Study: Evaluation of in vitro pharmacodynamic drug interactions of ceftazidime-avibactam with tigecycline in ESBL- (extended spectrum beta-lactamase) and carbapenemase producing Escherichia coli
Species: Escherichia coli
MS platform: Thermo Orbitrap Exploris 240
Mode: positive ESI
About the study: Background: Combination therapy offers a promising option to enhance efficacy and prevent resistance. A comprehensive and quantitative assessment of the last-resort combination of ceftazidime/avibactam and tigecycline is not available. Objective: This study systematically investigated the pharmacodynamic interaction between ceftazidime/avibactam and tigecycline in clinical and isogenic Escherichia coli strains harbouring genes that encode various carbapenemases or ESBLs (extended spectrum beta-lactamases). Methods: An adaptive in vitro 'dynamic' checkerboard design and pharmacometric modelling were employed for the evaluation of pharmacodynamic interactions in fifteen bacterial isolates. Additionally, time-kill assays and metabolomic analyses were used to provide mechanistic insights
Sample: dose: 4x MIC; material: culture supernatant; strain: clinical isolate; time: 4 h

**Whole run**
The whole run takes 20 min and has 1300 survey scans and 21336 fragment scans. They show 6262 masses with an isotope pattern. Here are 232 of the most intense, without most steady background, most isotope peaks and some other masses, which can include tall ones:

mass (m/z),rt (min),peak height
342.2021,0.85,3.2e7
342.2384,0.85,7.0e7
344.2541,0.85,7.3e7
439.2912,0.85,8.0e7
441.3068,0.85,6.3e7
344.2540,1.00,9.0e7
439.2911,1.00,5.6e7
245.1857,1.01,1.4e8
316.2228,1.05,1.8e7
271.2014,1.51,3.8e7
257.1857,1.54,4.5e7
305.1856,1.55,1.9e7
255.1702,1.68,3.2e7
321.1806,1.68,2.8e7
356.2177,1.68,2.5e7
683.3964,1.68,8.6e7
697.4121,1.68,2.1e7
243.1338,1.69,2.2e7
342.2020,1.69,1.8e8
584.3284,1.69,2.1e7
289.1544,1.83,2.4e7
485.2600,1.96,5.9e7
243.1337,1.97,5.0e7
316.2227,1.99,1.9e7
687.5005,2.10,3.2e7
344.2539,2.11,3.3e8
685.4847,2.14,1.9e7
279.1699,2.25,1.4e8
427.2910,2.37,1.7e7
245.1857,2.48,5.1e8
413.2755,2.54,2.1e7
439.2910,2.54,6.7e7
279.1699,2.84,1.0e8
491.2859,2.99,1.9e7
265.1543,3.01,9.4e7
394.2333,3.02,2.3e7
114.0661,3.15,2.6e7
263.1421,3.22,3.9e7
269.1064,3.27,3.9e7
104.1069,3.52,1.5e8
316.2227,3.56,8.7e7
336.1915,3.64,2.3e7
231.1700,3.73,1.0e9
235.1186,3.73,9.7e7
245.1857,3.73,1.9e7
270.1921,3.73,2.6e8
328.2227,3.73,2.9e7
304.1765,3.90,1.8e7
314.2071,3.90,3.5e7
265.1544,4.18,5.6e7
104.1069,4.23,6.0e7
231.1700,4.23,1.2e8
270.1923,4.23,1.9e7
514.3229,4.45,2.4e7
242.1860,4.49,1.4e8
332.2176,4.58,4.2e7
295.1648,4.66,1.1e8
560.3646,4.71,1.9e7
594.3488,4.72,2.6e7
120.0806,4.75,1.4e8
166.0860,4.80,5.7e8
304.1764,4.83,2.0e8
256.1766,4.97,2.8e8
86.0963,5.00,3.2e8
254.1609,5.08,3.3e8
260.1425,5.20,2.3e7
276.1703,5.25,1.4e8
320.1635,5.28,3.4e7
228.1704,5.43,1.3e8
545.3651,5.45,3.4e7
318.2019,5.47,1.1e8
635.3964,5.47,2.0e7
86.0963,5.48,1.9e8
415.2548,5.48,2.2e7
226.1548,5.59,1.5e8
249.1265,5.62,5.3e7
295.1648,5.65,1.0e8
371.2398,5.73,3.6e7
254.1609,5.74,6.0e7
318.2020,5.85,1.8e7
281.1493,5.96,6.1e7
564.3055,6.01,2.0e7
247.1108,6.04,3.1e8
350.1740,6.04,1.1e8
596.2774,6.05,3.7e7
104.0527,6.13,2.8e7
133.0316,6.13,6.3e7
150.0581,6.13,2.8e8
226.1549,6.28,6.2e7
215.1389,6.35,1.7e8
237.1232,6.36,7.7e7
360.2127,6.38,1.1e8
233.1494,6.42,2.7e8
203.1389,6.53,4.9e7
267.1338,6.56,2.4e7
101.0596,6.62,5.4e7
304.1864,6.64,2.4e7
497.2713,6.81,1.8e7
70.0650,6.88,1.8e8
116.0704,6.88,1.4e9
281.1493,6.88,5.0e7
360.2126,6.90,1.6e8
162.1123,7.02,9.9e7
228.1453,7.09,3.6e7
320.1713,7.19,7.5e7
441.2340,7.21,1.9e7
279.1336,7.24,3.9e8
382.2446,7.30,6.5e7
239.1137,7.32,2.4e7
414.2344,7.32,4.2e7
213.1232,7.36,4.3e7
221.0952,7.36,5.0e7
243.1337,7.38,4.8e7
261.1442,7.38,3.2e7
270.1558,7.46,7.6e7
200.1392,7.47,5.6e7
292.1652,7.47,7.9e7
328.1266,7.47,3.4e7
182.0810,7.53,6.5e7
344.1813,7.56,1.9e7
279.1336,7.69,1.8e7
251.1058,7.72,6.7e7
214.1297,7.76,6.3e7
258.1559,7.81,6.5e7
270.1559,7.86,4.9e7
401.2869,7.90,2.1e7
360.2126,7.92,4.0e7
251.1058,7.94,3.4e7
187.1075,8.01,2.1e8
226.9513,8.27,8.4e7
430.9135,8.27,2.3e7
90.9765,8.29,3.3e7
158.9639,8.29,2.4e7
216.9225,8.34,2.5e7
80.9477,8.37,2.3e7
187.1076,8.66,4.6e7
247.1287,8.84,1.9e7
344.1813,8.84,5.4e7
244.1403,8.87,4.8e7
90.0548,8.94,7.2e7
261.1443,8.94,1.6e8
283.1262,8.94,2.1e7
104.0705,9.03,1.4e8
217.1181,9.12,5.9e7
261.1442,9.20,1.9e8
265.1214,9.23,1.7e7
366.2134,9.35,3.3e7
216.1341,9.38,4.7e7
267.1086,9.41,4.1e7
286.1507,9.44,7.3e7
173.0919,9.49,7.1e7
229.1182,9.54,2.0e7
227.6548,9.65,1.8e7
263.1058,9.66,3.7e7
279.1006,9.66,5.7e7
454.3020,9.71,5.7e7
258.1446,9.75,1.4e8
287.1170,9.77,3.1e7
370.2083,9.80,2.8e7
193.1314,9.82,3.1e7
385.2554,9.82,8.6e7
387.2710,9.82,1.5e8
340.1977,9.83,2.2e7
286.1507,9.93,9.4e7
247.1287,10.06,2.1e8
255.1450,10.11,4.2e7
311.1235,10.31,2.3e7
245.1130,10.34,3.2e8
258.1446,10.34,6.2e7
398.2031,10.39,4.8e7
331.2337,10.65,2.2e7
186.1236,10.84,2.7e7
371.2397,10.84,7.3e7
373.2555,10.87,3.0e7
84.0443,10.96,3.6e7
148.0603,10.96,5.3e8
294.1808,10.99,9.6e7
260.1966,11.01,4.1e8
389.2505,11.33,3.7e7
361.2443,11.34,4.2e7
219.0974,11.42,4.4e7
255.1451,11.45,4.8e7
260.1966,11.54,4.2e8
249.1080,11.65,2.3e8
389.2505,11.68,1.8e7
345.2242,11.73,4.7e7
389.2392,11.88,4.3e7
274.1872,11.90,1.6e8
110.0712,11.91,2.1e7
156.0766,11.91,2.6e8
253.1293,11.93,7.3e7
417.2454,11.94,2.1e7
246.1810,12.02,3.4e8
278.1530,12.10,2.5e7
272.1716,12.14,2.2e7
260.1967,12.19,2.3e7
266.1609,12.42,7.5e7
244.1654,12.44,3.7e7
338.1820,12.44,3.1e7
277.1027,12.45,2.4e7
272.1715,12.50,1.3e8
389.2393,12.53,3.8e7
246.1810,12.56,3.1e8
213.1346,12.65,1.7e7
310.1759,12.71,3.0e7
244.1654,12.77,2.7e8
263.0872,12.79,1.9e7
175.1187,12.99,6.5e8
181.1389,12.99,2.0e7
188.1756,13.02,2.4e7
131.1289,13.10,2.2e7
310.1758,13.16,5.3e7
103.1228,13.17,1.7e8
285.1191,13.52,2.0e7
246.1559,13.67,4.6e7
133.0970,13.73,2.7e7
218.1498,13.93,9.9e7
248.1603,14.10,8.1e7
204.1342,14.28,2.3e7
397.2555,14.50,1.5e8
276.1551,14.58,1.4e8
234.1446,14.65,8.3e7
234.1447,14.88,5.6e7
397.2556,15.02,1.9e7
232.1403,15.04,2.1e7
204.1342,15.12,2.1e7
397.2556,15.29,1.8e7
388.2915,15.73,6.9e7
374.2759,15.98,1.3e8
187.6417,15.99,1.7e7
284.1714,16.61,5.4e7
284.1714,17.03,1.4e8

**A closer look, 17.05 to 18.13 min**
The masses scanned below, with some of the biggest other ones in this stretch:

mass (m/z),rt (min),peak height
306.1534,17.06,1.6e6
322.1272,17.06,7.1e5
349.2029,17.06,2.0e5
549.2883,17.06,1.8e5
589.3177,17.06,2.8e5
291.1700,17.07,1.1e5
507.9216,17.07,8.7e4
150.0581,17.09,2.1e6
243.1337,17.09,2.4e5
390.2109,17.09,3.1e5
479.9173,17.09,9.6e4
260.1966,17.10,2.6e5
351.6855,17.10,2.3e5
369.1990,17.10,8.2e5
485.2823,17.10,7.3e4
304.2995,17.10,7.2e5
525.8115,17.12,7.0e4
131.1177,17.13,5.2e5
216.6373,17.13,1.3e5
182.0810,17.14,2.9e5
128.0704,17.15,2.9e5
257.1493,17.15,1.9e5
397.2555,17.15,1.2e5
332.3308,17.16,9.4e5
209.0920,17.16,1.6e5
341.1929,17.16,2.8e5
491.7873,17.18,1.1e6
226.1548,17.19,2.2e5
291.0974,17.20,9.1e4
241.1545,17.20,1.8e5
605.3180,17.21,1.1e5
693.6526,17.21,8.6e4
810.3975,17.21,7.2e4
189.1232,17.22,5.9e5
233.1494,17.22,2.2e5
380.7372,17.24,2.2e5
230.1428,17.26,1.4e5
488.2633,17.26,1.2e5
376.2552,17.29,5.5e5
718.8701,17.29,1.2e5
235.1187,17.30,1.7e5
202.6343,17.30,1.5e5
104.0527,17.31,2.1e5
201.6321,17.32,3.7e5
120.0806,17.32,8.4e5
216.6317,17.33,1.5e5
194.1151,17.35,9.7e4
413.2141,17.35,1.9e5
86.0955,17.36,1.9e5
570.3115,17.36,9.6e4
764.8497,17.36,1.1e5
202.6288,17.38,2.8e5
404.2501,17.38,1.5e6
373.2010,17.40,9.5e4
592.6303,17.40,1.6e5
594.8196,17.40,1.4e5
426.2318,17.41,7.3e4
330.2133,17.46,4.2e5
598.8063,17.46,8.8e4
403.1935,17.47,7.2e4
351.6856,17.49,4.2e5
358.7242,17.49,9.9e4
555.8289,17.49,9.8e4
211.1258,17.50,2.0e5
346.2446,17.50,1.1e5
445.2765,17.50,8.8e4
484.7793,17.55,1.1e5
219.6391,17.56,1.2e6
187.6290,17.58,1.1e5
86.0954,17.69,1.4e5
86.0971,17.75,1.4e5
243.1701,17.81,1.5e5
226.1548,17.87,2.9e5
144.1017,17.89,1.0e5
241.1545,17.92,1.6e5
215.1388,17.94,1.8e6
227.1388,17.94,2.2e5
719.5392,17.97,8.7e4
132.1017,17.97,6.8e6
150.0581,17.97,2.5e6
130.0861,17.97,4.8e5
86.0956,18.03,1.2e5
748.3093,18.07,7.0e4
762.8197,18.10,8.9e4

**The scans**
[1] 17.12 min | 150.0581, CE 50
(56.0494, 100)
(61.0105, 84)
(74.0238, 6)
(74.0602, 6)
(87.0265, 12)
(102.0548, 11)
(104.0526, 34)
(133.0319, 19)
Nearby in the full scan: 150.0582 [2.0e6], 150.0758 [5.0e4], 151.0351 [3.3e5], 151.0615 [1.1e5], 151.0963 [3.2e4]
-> Methionine, C5H11NO2S, [M+H]+, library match (level 2). SMILES C(CSC)C(N)C(=O)O. (Carboxylic acids and derivatives).
Fragment ions:
133.0319 C5H9O2S+ loss of NH3
104.0526 C4H10NS+ loss of CH2O2
102.0548 C4H8NO2+ loss of CH4S
87.0265 C4H7S+ loss of CH5NO2
74.0602 C3H8NO+ loss of C2H4OS
74.0238 C2H4NO2+ loss of C3H8S
61.0105 C2H5S+ loss of C3H7NO2
56.0494 C3H6N+ loss of C2H6O2S

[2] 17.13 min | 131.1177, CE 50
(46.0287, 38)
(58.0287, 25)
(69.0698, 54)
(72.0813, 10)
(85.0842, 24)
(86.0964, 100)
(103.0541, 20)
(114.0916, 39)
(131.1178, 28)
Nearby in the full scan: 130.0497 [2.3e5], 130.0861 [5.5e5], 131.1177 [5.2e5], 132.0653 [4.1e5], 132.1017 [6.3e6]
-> C6H15N2O+; most likely C6H14N2O as [M+H]+. No structure assigned. Likely class: Carboxylic acids and derivatives.
Structure candidates for C6H14N2O [M+H]+, most likely first:
N-(5-aminopentyl)formamide, NCCCCCNC=O 0.45
not listed 0.55
Fragment ions:
131.1178 precursor
114.0916 C6H12NO+ loss of NH3
86.0964 C5H12N+ loss of CH3NO
72.0813 C4H10N+ loss of C2H5NO
69.0698 C5H9+ loss of CH6N2O
58.0287 C2H4NO+ loss of C4H11N
46.0287 CH4NO+ loss of C5H11N

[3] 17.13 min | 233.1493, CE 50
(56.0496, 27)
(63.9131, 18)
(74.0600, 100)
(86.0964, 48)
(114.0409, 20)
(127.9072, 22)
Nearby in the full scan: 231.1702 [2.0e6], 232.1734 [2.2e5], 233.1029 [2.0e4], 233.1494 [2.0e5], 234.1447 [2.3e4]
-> C10H21N2O4+; most likely C10H20N2O4 as [M+H]+. No structure assigned. Likely class: Carboxylic acids and derivatives.
Structure candidates for C10H20N2O4 [M+H]+, most likely first:
Threonylleucine, CC(C)CC(NC(=O)C(N)C(C)O)C(=O)O 0.11
Thr-Ile, CCC(C)C(NC(=O)C(N)C(C)O)C(=O)O 0.05
not listed 0.84
Fragment ions:
86.0964 C5H12N+
74.0600 C3H8NO+
56.0496 C3H6N+

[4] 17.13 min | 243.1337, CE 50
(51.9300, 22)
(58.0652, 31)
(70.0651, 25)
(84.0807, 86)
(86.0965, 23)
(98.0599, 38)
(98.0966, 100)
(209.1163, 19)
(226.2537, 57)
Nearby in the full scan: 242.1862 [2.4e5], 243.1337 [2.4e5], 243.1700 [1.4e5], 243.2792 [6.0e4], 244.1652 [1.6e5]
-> Composition C11H19N2O4+; not identified further.
Fragment ions:
98.0966 C6H12N+
98.0599 C5H8NO+
86.0965 C5H12N+
84.0807 C5H10N+
70.0651 C4H8N+
58.0652 C3H8N+

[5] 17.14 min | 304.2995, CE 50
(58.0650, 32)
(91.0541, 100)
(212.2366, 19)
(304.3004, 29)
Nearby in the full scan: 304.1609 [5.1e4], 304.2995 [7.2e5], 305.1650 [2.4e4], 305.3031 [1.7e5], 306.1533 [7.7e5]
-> [M]+ of C21H38N: Benzododecinium, CCCCCCCCCCCC[N+](C)(C)Cc1ccccc1, or an isomer much like it. Likely class: Benzene and substituted derivatives.
Fragment ions:
304.3004 precursor
212.2366 C14H30N+ loss of C7H8
91.0541 C7H7+
58.0650 C3H8N+

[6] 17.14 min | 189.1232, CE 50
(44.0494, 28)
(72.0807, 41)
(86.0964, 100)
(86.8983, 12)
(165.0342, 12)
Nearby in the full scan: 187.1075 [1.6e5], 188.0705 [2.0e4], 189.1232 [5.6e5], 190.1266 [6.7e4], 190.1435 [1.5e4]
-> Composition C8H17N2O3+; not identified further. Likely class: Carboxylic acids and derivatives. Possibly formed in the source.
Fragment ions:
86.0964 C5H12N+
72.0807 C4H10N+
44.0494 C2H6N+

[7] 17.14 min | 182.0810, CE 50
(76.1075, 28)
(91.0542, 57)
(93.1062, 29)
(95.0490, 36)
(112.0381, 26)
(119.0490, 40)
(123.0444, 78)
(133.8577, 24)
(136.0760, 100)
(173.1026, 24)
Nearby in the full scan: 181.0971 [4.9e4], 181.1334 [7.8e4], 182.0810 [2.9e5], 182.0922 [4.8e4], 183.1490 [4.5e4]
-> Formula C9H11NO3, ion [M+H]+. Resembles Tyrosine (NC(Cc1ccc(O)cc1)C(=O)O) but not peak for peak; possibly an isomer. Belongs to Organic acids and derivatives / Carboxylic acids and derivatives.
Fragment ions:
136.0760 C8H10NO+ loss of CH2O2
123.0444 C7H7O2+ loss of C2H5NO
119.0490 C8H7O+ loss of CH5NO2
95.0490 C6H7O+ loss of C3H5NO2
91.0542 C7H7+ loss of C2H5NO3

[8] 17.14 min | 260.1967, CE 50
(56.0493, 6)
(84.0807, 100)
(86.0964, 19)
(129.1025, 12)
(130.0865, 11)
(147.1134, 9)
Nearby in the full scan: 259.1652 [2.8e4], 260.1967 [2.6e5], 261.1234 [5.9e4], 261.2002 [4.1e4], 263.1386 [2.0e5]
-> C12H25N3O3, seen as [M+H]+. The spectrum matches H-Lys-Leu-OH, CC(C)CC(NC(=O)C(N)CCCCN)C(=O)O (MSI level 2). Ambiguous: Lysyl-Isoleucine (CCC(C)C(NC(=O)C(N)CCCCN)C(=O)O) fits too. Belongs to Organic acids and derivatives / Carboxylic acids and derivatives.
Fragment ions:
147.1134 C6H15N2O2+
130.0865 C6H12NO2+
129.1025 C6H13N2O+
86.0964 C5H12N+
84.0807 C5H10N+
56.0493 C3H6N+

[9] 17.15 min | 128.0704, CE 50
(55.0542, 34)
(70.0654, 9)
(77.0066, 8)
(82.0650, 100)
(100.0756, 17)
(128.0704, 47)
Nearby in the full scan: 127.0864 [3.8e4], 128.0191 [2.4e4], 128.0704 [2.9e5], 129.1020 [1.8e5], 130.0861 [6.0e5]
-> Composition C6H10NO2+; not identified further.
Structure candidates, most likely first:
O=C(O)C1=NCCCC1 as [M+H]+ 0.31
Isoguvacine, O=C(O)C1=CCNCC1 as [M+H]+ 0.07
O=C(O)C1CCC(O)CN1 as [M+H-H2O]+ 0.04
4-Methylene-proline, C=C1CNC(C(=O)O)C1 as [M+H]+ 0.04
not listed 0.54
Fragment ions:
128.0704 precursor
100.0756 C5H10NO+ loss of CO
82.0650 C5H8N+ loss of CH2O2
70.0654 C4H8N+ loss of C2H2O2
55.0542 C4H7+ loss of C2H3NO2

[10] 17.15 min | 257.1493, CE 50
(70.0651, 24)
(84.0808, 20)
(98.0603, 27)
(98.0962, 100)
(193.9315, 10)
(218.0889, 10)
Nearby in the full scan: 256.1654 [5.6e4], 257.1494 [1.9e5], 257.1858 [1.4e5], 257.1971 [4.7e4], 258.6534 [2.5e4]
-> C12H21N2O4+; most likely C12H20N2O4 as [M+H]+. No structure assigned. Likely class: Carboxylic acids and derivatives.
Structure candidates for C12H20N2O4 [M+H]+, most likely first:
CCC(C)C(NC(=O)CN1CCCC1=O)C(=O)O 0.10
CC(C)CC(NC(=O)C1CCCN1C=O)C(=O)O (in silico) 0.06
CCC(C)C(NC(=O)C1CCCN1C=O)C(=O)O (in silico) 0.05
CC(C)CC(NC(=O)CN1CCCC1=O)C(=O)O 0.03
not listed 0.76
Fragment ions:
98.0962 C6H12N+
98.0603 C5H8NO+
84.0808 C5H10N+
70.0651 C4H8N+

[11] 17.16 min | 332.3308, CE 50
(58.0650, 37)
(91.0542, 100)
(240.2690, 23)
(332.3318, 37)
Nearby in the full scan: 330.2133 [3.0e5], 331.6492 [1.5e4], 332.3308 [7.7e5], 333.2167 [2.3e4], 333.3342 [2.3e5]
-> [M]+ of C23H42N: Benzyl-dimethyl-tetradecylammonium, CCCCCCCCCCCCCC[N+](C)(C)Cc1ccccc1, or an isomer much like it. Likely class: Benzene and substituted derivatives.
Fragment ions:
332.3318 precursor
240.2690 C16H34N+ loss of C7H8
91.0542 C7H7+
58.0650 C3H8N+

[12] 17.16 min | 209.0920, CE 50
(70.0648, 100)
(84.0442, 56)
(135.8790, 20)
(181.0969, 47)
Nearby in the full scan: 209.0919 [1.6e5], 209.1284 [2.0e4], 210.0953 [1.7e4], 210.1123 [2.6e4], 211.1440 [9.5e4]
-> Composition C10H13N2O3+; not identified further. Likely class: Carboxylic acids and derivatives.
Structure candidates, most likely first:
1,7-diazatricyclo[7.3.0.03,7]dodecane-2,6,8-trione, O=C1C2CCC(=O)N2C(=O)C2CCCN12 as [M+H]+ 0.21
Cyclo(Pro-Glu), O=C(O)CCC1NC(=O)C2CCCN2C1=O as [M+H-H2O]+ 0.10
PyroGlu-Pro, O=C1CCC(C(=O)N2CCCC2C(=O)O)N1 as [M+H-H2O]+ 0.06
not listed 0.63
Fragment ions:
181.0969 C9H13N2O2+ loss of CO
84.0442 C4H6NO+
70.0648 C4H8N+

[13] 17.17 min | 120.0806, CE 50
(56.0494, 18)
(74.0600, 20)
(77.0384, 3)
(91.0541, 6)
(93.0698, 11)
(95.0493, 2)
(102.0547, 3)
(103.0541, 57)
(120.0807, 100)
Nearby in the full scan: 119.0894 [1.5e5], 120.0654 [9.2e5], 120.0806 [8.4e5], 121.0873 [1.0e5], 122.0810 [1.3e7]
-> Composition C8H10N+; not identified further. Possibly formed in the source.
Fragment ions:
120.0807 precursor
103.0541 C8H7+ loss of NH3
93.0698 C7H9+ loss of HCN
91.0541 C7H7+ loss of CH3N
77.0384 C6H5+ loss of C2H5N
56.0494 C3H6N+ loss of C5H4

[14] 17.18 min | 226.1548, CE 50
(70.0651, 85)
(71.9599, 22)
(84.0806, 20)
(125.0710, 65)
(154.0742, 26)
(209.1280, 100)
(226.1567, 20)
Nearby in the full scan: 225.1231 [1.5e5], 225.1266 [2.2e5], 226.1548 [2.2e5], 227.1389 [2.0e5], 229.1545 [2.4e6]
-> C11H20N3O2+; most likely C11H19N3O2 as [M+H]+. No structure assigned. Likely class: Carboxylic acids and derivatives.
Fragment ions:
226.1567 precursor
209.1280 C11H17N2O2+ loss of NH3
154.0742 C7H10N2O2+•
125.0710 C6H9N2O+
84.0806 C5H10N+
70.0651 C4H8N+

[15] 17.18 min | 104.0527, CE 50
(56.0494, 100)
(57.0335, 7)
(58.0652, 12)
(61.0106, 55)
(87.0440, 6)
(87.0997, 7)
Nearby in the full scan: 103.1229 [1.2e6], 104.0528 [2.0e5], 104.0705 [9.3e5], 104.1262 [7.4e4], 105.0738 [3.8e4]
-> Composition C4H10NS+; not identified further. Possibly formed in the source.
Fragment ions:
61.0106 C2H5S+ loss of C2H5N
58.0652 C3H8N+ loss of CH2S
56.0494 C3H6N+ loss of CH4S

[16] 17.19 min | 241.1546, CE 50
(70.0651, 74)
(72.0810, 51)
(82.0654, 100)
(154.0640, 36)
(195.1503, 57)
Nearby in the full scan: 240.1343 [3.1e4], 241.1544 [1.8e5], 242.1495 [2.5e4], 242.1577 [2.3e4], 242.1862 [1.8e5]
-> Composition C12H21N2O3+; not identified further. Likely class: Carboxylic acids and derivatives.
Fragment ions:
82.0654 C5H8N+
72.0810 C4H10N+
70.0651 C4H8N+

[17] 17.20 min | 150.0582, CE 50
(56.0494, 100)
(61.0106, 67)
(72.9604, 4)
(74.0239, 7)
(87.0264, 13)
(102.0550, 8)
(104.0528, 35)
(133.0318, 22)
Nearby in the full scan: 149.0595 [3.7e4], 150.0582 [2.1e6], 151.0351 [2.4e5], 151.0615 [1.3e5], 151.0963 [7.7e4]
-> Methionine, C5H11NO2S, [M+H]+, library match (level 2). SMILES CSCCC(N)C(=O)O A positional isomer or stereoisomer could give the same spectrum. (Organic acids and derivatives > Carboxylic acids and derivatives).
Fragment ions:
133.0318 C5H9O2S+ loss of NH3
104.0528 C4H10NS+ loss of CH2O2
102.0550 C4H8NO2+ loss of CH4S
87.0264 C4H7S+ loss of CH5NO2
74.0239 C2H4NO2+ loss of C3H8S
61.0106 C2H5S+ loss of C3H7NO2
56.0494 C3H6N+ loss of C2H6O2S

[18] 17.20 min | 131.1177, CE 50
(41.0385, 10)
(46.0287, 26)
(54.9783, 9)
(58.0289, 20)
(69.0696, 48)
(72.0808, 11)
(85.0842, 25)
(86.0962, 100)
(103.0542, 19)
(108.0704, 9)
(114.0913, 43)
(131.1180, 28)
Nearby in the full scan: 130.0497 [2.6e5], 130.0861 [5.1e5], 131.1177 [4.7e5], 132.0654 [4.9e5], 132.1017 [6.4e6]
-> C6H15N2O+; most likely C6H14N2O as [M+H]+. No structure assigned. Likely class: Carboxylic acids and derivatives.
Structure candidates for C6H14N2O [M+H]+, most likely first:
N-(5-aminopentyl)formamide, NCCCCCNC=O 0.45
not listed 0.55
Fragment ions:
131.1180 precursor
114.0913 C6H12NO+ loss of NH3
86.0962 C5H12N+ loss of CH3NO
72.0808 C4H10N+ loss of C2H5NO
69.0696 C5H9+ loss of CH6N2O
58.0289 C2H4NO+ loss of C4H11N
46.0287 CH4NO+ loss of C5H11N
41.0385 C3H5+ loss of C3H10N2O

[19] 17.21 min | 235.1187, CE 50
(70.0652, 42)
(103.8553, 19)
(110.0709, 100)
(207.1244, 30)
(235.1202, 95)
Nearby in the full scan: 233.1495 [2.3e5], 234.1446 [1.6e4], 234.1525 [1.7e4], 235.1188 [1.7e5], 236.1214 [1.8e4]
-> Best structure, with high confidence: Cyclo(his-pro), O=C1C(Cc2cnc[nH]2)N=C(O)C2CCCN12 (C11H14N4O2, [M+H]+). Likely class: Carboxylic acids and derivatives.
Structure candidates for C11H14N4O2 [M+H]+, most likely first:
Cyclo(his-pro), O=C1C(Cc2cnc[nH]2)N=C(O)C2CCCN12 0.96
not listed 0.04
Fragment ions:
235.1202 precursor
207.1244 C10H15N4O+ loss of CO
110.0709 C5H8N3+ histidine immonium
70.0652 C4H8N+ pyrrolinium (proline/pyrrolidine immonium)

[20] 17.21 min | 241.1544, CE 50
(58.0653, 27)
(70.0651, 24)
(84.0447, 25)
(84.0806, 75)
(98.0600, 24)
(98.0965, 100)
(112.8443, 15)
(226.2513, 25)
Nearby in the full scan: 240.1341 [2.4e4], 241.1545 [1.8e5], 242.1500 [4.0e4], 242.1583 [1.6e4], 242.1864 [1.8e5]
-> Composition C12H21N2O3+; not identified further.
Fragment ions:
98.0965 C6H12N+
98.0600 C5H8NO+
84.0806 C5H10N+
84.0447 C4H6NO+
70.0651 C4H8N+
58.0653 C3H8N+

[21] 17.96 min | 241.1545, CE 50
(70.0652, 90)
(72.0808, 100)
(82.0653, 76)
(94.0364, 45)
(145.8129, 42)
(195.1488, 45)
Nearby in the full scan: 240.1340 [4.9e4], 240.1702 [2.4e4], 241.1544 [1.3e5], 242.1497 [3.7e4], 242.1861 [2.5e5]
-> Composition C12H21N2O3+; not identified further.
Fragment ions:
195.1488 C11H19N2O+ loss of CH2O2
82.0653 C5H8N+
72.0808 C4H10N+
70.0652 C4H8N+

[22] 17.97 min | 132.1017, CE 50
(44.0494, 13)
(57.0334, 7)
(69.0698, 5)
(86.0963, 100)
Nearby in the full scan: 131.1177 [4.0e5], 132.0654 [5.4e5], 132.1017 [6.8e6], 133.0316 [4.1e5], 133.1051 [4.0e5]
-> Formula C6H13NO2, ion [M+H]+. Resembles Leucine (CC(C)CC(N)C(=O)O) but not peak for peak; possibly an isomer. The isomer Norleucine (CCCCC(N)C(=O)O) fits about as well. Compound class: Organic acids and derivatives / Carboxylic acids and derivatives.
Fragment ions:
86.0963 C5H12N+ loss of CH2O2
69.0698 C5H9+ loss of CH5NO2
44.0494 C2H6N+ loss of C4H8O2

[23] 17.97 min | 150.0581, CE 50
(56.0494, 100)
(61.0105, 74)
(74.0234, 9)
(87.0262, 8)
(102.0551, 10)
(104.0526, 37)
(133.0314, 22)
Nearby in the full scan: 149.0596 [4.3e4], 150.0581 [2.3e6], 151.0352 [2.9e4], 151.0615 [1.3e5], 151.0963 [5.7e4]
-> Methionine, C5H11NO2S, [M+H]+, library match (level 2). SMILES CSCCC(N)C(=O)O. Class: Organic acids and derivatives > Carboxylic acids and derivatives.
Fragment ions:
133.0314 C5H9O2S+ loss of NH3
104.0526 C4H10NS+ loss of CH2O2
102.0551 C4H8NO2+ loss of CH4S
87.0262 C4H7S+ loss of CH5NO2
74.0234 C2H4NO2+ loss of C3H8S
61.0105 C2H5S+ loss of C3H7NO2
56.0494 C3H6N+ loss of C2H6O2S

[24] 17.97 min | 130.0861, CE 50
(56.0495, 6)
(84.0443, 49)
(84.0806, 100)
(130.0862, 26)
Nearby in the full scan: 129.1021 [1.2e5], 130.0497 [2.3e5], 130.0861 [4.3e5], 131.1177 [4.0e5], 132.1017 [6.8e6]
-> Tentatively Pipecolic acid, O=C(O)C1CCCCN1 (C6H11NO2, [M+H]+). Likely class: Carboxylic acids and derivatives.
Structure candidates for C6H11NO2 [M+H]+, most likely first:
Pipecolic acid, O=C(O)C1CCCCN1 0.70
not listed 0.30
Fragment ions:
130.0862 precursor
84.0806 C5H10N+ loss of CH2O2
84.0443 C4H6NO+ loss of C2H6O
56.0495 C3H6N+ loss of C3H6O2

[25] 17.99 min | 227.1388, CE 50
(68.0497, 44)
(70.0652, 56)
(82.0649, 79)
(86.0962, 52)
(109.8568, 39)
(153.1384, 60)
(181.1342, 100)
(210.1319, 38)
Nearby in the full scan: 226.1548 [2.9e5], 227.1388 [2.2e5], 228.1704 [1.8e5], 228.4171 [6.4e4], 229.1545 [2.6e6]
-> C11H19N2O3+; most likely C11H18N2O3 as [M+H]+. No structure assigned. Likely class: Carboxylic acids and derivatives.
Fragment ions:
181.1342 C10H17N2O+ loss of CH2O2
153.1384 C9H17N2+ loss of C2H2O3
86.0962 C5H12N+
82.0649 C5H8N+
70.0652 C4H8N+
68.0497 C4H6N+

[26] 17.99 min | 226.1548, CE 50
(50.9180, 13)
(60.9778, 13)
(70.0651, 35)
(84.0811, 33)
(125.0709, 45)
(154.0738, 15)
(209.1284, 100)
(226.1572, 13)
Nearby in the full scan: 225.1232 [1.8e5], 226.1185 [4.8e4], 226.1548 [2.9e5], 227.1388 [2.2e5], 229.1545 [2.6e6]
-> C11H20N3O2+; most likely C11H19N3O2 as [M+H]+. No structure assigned. Likely class: Carboxylic acids and derivatives.
Fragment ions:
226.1572 precursor
209.1284 C11H17N2O2+ loss of NH3
154.0738 C7H10N2O2+•
125.0709 C6H9N2O+
84.0811 C5H10N+
70.0651 C4H8N+

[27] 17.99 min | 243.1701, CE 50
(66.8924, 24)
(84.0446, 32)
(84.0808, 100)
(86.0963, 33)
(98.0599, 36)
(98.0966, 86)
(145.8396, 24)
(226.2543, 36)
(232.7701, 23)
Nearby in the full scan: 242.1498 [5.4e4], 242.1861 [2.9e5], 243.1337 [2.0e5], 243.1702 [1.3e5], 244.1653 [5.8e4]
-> Composition C12H23N2O3+; not identified further. Likely class: Carboxylic acids and derivatives.
Fragment ions:
98.0966 C6H12N+
98.0599 C5H8NO+
86.0963 C5H12N+
84.0808 C5H10N+
84.0446 C4H6NO+

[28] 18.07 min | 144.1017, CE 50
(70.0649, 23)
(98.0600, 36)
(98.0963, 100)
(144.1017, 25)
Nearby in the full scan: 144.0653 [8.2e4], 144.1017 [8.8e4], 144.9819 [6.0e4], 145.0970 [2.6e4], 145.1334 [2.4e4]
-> Composition C7H14NO2+; not identified further.
Fragment ions:
144.1017 precursor
98.0963 C6H12N+ loss of CH2O2
98.0600 C5H8NO+ loss of C2H6O
70.0649 C4H8N+ loss of C3H6O2

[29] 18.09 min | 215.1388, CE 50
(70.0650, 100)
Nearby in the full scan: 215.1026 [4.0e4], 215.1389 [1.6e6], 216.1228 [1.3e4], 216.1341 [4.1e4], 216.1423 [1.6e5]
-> C10H19N2O3+; most likely C10H18N2O3 as [M+H]+. No structure assigned. Likely class: Carboxylic acids and derivatives.
Structure candidates for C10H18N2O3 [M+H]+, most likely first:
H-Pro-Val-OH, CC(C)C(NC(=O)C1CCCN1)C(=O)O 0.12
not listed 0.88
Fragment ions:
70.0650 C4H8N+

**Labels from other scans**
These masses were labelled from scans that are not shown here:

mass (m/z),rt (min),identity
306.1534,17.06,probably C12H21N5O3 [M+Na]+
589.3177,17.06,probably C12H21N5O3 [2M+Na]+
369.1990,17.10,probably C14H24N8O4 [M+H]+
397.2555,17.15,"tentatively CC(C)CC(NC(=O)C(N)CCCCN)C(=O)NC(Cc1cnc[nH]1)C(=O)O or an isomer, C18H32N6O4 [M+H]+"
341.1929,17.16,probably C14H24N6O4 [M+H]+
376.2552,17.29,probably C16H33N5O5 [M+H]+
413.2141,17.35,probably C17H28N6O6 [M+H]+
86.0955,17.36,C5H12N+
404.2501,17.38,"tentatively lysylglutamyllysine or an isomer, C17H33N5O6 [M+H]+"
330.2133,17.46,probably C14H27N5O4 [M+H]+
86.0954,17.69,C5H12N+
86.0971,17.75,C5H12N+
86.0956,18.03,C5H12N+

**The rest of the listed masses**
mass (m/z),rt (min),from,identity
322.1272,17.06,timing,probably [M+K]+ of the molecule that gives 306.1534 (C12H21N5O3)
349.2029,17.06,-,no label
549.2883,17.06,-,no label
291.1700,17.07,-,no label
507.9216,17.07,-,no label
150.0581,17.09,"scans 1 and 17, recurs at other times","putatively Methionine, C5H11NO2S [M+H]+ (perhaps background, or a peak's tail)"
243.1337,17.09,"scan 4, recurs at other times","C11H19N2O4+ (perhaps background, or a peak's tail)"
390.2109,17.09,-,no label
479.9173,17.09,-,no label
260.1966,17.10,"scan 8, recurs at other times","putatively H-Lys-Leu-OH or an isomer, C12H25N3O3 [M+H]+ (perhaps background, or a peak's tail)"
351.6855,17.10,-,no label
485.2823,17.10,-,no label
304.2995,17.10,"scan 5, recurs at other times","Benzododecinium or an isomer, C21H38N [M]+, usually a lab contaminant (perhaps background, or a peak's tail)"
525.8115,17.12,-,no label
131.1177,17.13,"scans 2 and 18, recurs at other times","probably C6H14N2O [M+H]+ (perhaps background, or a peak's tail)"
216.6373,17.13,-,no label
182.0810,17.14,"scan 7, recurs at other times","tentatively Tyrosine or an isomer, C9H11NO3 [M+H]+ (perhaps background, or a peak's tail)"
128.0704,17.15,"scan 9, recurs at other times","C6H10NO2+ (perhaps background, or a peak's tail)"
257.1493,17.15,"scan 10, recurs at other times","probably C12H20N2O4 [M+H]+ (perhaps background, or a peak's tail)"
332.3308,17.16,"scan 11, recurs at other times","Benzyl-dimethyl-tetradecylammonium or an isomer, C23H42N [M]+, usually a lab contaminant (perhaps background, or a peak's tail)"
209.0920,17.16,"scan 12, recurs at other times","C10H13N2O3+ (perhaps background, or a peak's tail)"
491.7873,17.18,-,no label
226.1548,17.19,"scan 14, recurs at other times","probably C11H19N3O2 [M+H]+ (perhaps background, or a peak's tail)"
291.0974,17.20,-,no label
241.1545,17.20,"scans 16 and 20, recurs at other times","C12H21N2O3+ (perhaps background, or a peak's tail)"
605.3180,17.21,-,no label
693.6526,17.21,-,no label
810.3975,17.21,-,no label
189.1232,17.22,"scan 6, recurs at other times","C8H17N2O3+ (perhaps background, or a peak's tail)"
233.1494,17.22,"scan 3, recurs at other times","probably C10H20N2O4 [M+H]+ (perhaps background, or a peak's tail)"
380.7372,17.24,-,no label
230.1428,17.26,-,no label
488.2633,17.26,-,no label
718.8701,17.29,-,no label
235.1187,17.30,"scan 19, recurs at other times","Cyclo(his-pro), C11H14N4O2 [M+H]+ (perhaps background, or a peak's tail)"
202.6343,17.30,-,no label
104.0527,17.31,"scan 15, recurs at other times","C4H10NS+ (perhaps background, or a peak's tail)"
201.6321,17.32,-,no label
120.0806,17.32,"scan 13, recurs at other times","C8H10N+ (perhaps background, or a peak's tail)"
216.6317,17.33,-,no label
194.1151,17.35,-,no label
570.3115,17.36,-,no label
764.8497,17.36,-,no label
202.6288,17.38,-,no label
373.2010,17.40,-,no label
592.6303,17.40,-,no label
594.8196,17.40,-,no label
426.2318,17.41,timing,probably [M+Na]+ of the molecule that gives 404.2501 (tentatively lysylglutamyllysine or an isomer)
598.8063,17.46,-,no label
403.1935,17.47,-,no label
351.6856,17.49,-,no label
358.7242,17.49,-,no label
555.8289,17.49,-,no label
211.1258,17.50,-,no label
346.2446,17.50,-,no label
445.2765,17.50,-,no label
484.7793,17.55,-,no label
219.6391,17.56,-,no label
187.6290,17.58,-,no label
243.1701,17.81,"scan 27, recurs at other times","C12H23N2O3+ (perhaps background, or a peak's tail)"
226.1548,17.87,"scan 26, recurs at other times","probably C11H19N3O2 [M+H]+ (perhaps background, or a peak's tail)"
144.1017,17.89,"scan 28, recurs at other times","C7H14NO2+ (perhaps background, or a peak's tail)"
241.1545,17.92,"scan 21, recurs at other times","C12H21N2O3+ (perhaps background, or a peak's tail)"
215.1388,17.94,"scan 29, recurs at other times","probably C10H18N2O3 [M+H]+ (perhaps background, or a peak's tail)"
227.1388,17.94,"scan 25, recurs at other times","probably C11H18N2O3 [M+H]+ (perhaps background, or a peak's tail)"
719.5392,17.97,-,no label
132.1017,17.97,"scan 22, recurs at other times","tentatively Leucine or an isomer, C6H13NO2 [M+H]+ (perhaps background, or a peak's tail)"
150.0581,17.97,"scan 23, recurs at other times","putatively Methionine, C5H11NO2S [M+H]+ (perhaps background, or a peak's tail)"
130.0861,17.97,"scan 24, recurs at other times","tentatively Pipecolic acid, C6H11NO2 [M+H]+ (perhaps background, or a peak's tail)"
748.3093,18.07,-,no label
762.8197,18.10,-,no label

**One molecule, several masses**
- At 17.06 min, 2 masses probably come from one molecule, C12H21N5O3: 306.1534 [M+Na]+ and 322.1272 [M+K]+.
- At 17.38 min, 2 masses probably come from one molecule, tentatively lysylglutamyllysine or an isomer (C17H33N5O6): 404.2501 [M+H]+ and 426.2318 [M+Na]+.